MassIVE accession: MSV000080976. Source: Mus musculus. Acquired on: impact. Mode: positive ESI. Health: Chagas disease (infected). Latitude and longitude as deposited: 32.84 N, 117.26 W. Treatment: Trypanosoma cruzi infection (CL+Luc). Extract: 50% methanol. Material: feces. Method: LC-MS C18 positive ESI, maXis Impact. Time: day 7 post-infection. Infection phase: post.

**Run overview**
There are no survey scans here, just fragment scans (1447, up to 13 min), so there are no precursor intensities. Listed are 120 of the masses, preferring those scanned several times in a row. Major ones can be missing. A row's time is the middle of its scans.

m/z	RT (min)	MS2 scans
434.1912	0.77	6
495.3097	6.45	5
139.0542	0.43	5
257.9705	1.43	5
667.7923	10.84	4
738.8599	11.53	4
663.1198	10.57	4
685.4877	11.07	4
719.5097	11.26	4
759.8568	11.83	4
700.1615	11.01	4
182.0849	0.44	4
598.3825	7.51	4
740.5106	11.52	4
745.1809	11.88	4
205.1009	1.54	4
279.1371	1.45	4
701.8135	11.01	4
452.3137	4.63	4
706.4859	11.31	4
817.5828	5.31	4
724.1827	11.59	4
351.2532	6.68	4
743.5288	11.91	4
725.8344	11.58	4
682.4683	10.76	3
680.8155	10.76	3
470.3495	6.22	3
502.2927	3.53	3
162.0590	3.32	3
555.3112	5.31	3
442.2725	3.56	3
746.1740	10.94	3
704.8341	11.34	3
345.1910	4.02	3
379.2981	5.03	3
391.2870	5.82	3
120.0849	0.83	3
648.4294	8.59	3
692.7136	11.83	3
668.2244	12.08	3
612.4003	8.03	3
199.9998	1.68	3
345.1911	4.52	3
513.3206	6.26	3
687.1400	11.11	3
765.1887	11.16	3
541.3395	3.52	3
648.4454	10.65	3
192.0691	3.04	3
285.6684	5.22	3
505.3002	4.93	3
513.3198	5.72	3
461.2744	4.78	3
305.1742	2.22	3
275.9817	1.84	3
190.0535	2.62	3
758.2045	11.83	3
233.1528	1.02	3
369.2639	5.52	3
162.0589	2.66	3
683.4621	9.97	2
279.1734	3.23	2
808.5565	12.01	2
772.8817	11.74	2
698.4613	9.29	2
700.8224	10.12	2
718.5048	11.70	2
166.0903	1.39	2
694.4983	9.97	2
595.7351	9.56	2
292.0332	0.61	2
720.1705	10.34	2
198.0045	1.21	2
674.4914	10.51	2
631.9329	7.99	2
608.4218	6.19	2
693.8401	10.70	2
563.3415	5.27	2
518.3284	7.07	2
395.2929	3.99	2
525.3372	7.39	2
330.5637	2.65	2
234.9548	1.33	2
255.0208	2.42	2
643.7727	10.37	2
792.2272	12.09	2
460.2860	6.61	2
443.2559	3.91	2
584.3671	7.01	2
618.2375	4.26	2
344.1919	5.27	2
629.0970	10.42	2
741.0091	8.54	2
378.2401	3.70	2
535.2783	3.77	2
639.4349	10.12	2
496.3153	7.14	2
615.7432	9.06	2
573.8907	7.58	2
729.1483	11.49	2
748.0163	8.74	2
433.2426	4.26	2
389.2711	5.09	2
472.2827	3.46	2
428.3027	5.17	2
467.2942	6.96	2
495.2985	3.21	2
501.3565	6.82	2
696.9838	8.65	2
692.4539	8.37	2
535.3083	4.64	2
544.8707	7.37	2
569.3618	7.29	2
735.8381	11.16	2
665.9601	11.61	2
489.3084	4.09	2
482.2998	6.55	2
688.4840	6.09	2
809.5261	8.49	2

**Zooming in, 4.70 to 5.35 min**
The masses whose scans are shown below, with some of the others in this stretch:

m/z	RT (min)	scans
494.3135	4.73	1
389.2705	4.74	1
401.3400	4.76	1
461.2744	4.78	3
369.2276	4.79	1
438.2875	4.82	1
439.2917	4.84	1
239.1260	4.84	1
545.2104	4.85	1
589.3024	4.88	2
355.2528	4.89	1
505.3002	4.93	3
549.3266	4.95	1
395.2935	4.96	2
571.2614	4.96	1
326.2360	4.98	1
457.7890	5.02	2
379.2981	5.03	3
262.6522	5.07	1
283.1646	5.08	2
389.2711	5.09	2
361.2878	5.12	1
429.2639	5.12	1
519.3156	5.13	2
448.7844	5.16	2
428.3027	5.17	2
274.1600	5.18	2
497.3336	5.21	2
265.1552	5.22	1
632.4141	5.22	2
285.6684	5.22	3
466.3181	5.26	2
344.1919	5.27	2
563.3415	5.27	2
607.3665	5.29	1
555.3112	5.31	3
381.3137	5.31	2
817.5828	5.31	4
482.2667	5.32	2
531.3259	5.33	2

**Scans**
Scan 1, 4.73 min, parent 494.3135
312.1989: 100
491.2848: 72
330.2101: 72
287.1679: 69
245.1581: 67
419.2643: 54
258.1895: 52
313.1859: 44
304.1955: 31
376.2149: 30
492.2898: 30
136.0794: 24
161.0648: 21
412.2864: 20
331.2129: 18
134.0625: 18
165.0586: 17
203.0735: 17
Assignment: Best ion formula, uncertain: C27H44NO7+. The call may need more than this one scan.

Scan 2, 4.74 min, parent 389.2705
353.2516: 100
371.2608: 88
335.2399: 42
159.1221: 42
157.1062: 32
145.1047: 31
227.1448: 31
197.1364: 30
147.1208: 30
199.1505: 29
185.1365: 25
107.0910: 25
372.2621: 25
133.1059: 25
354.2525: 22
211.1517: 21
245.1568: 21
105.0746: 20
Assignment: The ion is C24H37O4+. This scan alone may not settle the call. Much of the strong signal is not assigned to this ion.

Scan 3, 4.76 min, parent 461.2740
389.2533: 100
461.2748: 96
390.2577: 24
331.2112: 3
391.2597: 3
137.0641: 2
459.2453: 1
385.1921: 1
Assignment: Likely formula C21H42O9 ([M+Na]+, ion C21H42NaO9+). (p = 0.78).
Possible structures for C21H42O9 [M+Na]+ (probability): CC(O)COC(C)COC(C)COC(C)COC(C)COC(C)COCCC(=O)O (0.24); CC(O)COC(C)COC(C)COC(C)COC(C)COC(C)COC(C)C(=O)O (in silico) (0.11); something else (0.65)

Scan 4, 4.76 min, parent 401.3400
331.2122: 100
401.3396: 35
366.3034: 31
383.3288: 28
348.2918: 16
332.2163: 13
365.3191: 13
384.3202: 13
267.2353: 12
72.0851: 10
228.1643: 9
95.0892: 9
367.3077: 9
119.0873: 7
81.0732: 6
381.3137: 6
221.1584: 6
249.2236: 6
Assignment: Likely formula C22H44N2O4 ([M+H]+, ion C22H45N2O4+).

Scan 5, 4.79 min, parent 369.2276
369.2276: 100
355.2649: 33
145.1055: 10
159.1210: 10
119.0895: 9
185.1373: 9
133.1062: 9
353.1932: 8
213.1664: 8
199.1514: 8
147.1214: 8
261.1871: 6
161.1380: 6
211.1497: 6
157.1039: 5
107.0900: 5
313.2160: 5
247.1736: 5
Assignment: The ion is C18H34NaO6+. This ion alone may not settle the call.

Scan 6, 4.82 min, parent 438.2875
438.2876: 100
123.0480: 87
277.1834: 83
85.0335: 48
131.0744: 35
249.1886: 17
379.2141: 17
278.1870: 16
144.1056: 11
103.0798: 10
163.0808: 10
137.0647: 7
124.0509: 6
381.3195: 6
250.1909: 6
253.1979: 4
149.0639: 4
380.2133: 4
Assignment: Best ion formula, uncertain: C24H40NO6+. This scan alone may not settle the call.

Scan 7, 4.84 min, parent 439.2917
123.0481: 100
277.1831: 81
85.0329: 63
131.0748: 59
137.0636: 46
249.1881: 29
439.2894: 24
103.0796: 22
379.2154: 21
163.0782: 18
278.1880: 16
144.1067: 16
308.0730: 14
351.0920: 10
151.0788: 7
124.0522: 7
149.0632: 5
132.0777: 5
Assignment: Comes out with scan 3, and the two masses fit one molecule, C21H42O9, as [M+Na]+ there and [M+H]+ here. That would make the ion C21H43O9+.

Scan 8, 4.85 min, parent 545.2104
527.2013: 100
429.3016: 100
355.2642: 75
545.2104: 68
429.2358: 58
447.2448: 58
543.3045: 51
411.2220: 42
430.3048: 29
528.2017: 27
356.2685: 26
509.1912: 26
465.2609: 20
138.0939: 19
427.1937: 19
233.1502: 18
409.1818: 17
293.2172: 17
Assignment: Precursor loses H2O to 527.2013, 2 H2O to 509.1912.

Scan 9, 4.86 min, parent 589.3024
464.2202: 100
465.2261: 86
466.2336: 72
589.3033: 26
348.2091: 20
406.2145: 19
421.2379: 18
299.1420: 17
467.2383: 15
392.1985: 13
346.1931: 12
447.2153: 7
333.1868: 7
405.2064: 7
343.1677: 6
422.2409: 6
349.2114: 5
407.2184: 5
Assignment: Likely formula C33H40N4O6 ([M+H]+, ion C33H41N4O6+). (p = 0.87).
Annotated peaks: m/z 299.1420 C17H19N2O3+; m/z 333.1868 C23H25O2+; m/z 343.1677 C19H23N2O4+; m/z 346.1931 C22H24N3O+; m/z 348.2091 C22H26N3O+; m/z 392.1985 C23H26N3O3+; m/z 406.2145 C24H28N3O3+; m/z 447.2153 C28H31O5+; m/z 464.2202 C26H30N3O5+; m/z 465.2261 C28H33O6+; m/z 466.2336 C26H32N3O5+; m/z 589.3033 C33H41N4O6+ (precursor)
Possible structures for C33H40N4O6 [M+H]+ (probability): CC=C1C(=CC2=NC(=Cc3[nH]c(CC4NC(=O)C(CC)=C4C)c(C)c3CCC(=O)O)C(CCC(=O)O)=C2C)NC(=O)C1C (in silico) (0.13); something else (0.87)

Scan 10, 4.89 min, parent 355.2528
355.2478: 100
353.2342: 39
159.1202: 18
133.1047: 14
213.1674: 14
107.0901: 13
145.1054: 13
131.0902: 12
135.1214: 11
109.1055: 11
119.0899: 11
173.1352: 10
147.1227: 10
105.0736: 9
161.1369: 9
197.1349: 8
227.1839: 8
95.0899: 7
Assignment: Best ion formula, uncertain: C20H35O5+.

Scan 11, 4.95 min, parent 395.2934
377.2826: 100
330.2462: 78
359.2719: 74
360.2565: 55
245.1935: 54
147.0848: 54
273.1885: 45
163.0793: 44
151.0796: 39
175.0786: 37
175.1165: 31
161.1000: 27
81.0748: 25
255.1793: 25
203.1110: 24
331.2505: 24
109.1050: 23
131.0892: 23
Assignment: The ion is C22H39N2O4+. This scan alone may not settle the call. Much of the strong signal is not assigned to this ion.

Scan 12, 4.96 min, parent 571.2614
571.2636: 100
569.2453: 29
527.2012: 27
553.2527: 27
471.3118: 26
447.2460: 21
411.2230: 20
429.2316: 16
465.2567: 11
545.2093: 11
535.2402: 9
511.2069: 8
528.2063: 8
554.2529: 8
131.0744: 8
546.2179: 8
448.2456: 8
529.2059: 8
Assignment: Precursor loses H2O to 553.2527, 2 H2O to 535.2402.

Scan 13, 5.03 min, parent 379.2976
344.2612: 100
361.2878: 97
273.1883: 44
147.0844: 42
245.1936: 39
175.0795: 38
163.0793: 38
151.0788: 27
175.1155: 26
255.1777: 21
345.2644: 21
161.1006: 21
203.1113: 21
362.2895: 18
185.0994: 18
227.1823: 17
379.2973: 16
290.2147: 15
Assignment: Best ion formula, uncertain: C22H39N2O3+. This scan alone may not settle the call. Much of the strong signal is not assigned to this ion.

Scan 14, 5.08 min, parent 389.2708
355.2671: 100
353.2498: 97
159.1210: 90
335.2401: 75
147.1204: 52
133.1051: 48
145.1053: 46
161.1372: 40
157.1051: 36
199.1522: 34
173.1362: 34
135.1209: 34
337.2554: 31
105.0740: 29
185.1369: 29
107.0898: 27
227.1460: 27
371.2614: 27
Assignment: The ion is C24H37O4+. Much of the strong signal is not assigned to this ion.

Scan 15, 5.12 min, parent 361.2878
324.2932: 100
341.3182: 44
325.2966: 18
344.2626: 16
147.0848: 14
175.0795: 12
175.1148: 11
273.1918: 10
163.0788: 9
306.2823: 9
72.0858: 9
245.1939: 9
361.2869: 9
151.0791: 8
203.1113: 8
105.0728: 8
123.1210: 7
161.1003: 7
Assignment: Best ion formula, uncertain: C22H37N2O2+. This scan alone may not settle the call. Much of the strong signal is not assigned to this ion.

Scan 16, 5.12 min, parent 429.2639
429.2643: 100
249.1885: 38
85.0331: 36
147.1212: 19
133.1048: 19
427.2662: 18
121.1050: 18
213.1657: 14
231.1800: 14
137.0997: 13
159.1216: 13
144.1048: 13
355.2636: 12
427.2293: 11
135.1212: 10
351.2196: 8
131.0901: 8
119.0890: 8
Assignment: Best ion formula, uncertain: C24H38NaO5+.

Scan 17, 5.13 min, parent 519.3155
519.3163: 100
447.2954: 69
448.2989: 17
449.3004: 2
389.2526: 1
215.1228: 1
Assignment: Likely formula C24H48O10 ([M+Na]+, ion C24H48NaO10+). (p = 0.85).
Possible structures for C24H48O10 [M+Na]+ (probability): CC(O)COC(C)COC(C)COC(C)COC(C)COC(C)COC(C)COCCC(=O)O (0.22); CC(O)COC(C)COC(C)COC(C)COC(C)COC(C)COC(C)COC(C)C(=O)O (in silico) (0.04); CCCCCCCOCCOCCOCCOCCOCCOCCOCCOCCC(=O)O (0.03); CC(CO)OCC(C)OCC(C)OCC(C)OCC(C)OCC(C)OCC(C)OCCC(=O)O (in silico) (0.03); something else (0.68)

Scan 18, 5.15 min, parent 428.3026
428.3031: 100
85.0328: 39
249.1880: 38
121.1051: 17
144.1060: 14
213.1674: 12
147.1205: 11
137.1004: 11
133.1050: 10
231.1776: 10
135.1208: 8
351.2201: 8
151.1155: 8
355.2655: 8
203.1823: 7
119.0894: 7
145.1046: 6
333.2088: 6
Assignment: Best ion formula, uncertain: C23H42NO6+. This scan alone may not settle the call.

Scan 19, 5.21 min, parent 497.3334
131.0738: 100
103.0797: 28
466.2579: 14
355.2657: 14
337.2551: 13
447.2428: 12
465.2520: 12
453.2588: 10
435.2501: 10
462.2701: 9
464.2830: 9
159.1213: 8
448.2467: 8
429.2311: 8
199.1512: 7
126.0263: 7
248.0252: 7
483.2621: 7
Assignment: Best ion formula, uncertain: C24H49O10+. This ion alone may not settle the call. Much of the strong signal is not assigned to this ion.

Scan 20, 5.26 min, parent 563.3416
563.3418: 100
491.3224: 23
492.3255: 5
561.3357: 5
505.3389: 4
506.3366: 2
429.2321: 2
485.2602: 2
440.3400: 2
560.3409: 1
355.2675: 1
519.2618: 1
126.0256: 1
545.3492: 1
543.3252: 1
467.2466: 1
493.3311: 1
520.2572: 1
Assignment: Best ion formula, uncertain: C27H51N2O8S+. This scan alone may not settle the call. (p = 0.59).
Annotated peaks: m/z 440.3400 C25H46NO5+; m/z 485.2602 C25H41O7S+; m/z 491.3224 C24H47N2O6S+
Possible structures for C27H50N2O8S [M+H]+ (probability): C[N+](C)(C)CC(CC(=O)[O-])OC(=O)CCCCCCCC=CCCCCCCCC(=O)NCCS(=O)(=O)O (in silico) (0.12); something else (0.88)

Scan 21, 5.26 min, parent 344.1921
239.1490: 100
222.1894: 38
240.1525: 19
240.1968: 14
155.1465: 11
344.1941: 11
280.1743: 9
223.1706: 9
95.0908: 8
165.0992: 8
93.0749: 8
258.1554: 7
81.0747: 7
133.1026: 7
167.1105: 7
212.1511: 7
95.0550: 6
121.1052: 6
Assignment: Best ion formula, uncertain: C13H30NO9+. The call may need more than this one scan. (p = 0.52).
Annotated peaks: m/z 133.1026 C10H13+; m/z 239.1490 C10H23O6+; m/z 344.1941 C13H30NO9+ (precursor)

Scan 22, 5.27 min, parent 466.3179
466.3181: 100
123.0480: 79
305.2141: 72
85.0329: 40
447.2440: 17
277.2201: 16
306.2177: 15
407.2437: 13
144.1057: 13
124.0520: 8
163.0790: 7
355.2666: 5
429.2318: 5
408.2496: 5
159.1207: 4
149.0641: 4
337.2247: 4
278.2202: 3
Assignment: The ion is C26H44NO6+.

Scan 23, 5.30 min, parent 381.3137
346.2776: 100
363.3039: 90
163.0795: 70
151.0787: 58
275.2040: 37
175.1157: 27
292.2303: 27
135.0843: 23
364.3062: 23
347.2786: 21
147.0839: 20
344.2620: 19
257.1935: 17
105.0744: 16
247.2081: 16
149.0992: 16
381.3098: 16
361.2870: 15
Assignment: Best ion formula, uncertain: C22H41N2O3+. This scan alone may not settle the call. Much of the strong signal is not assigned to this ion.

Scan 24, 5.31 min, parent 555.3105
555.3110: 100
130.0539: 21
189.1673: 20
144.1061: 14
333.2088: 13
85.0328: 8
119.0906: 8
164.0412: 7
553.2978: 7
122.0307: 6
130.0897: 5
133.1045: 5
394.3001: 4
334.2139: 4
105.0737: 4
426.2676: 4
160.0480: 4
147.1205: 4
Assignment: Precursor loses C5H7NO3 to 426.2676.

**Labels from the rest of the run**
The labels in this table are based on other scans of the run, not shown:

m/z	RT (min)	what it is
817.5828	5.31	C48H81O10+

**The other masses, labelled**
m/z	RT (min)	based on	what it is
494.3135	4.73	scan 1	tentatively C27H44NO7+
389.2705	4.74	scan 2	probably C24H37O4+ (the spectrum may be mixed)
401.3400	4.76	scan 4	probably C22H44N2O4 [M+H]+
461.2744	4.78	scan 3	probably C21H42O9 [M+Na]+
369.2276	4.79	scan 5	probably C18H34NaO6+
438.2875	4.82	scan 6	tentatively C24H40NO6+
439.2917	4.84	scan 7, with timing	probably [M+H]+ of the molecule that gives 461.2744 (C21H42O9)
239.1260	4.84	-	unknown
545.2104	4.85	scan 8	unknown
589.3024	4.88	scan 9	probably C33H40N4O6 [M+H]+
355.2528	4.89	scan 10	tentatively C20H35O5+
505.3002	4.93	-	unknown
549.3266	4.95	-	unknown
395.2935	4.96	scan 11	probably C22H39N2O4+ (the spectrum may be mixed)
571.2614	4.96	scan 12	unknown
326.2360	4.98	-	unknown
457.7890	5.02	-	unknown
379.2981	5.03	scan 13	tentatively C22H39N2O3+ (the spectrum may be mixed)
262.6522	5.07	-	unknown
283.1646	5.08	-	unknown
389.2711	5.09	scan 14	probably C24H37O4+ (the spectrum may be mixed)
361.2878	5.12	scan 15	tentatively C22H37N2O2+ (the spectrum may be mixed)
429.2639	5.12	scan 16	tentatively C24H38NaO5+
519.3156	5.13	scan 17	probably C24H48O10 [M+Na]+
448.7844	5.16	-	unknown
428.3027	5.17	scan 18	tentatively C23H42NO6+
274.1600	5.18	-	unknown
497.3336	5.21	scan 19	tentatively C24H49O10+ (the spectrum may be mixed)
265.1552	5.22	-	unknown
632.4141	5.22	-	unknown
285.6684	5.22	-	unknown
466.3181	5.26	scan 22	probably C26H44NO6+
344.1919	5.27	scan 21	tentatively C13H30NO9+
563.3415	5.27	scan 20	tentatively C27H51N2O8S+
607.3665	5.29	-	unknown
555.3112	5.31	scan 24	unknown
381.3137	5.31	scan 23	tentatively C22H41N2O3+ (the spectrum may be mixed)
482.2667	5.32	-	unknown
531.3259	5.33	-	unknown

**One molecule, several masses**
- At 4.78 min, 2 masses probably come from one molecule, C21H42O9: 461.2744 [M+Na]+ and 439.2917 [M+H]+.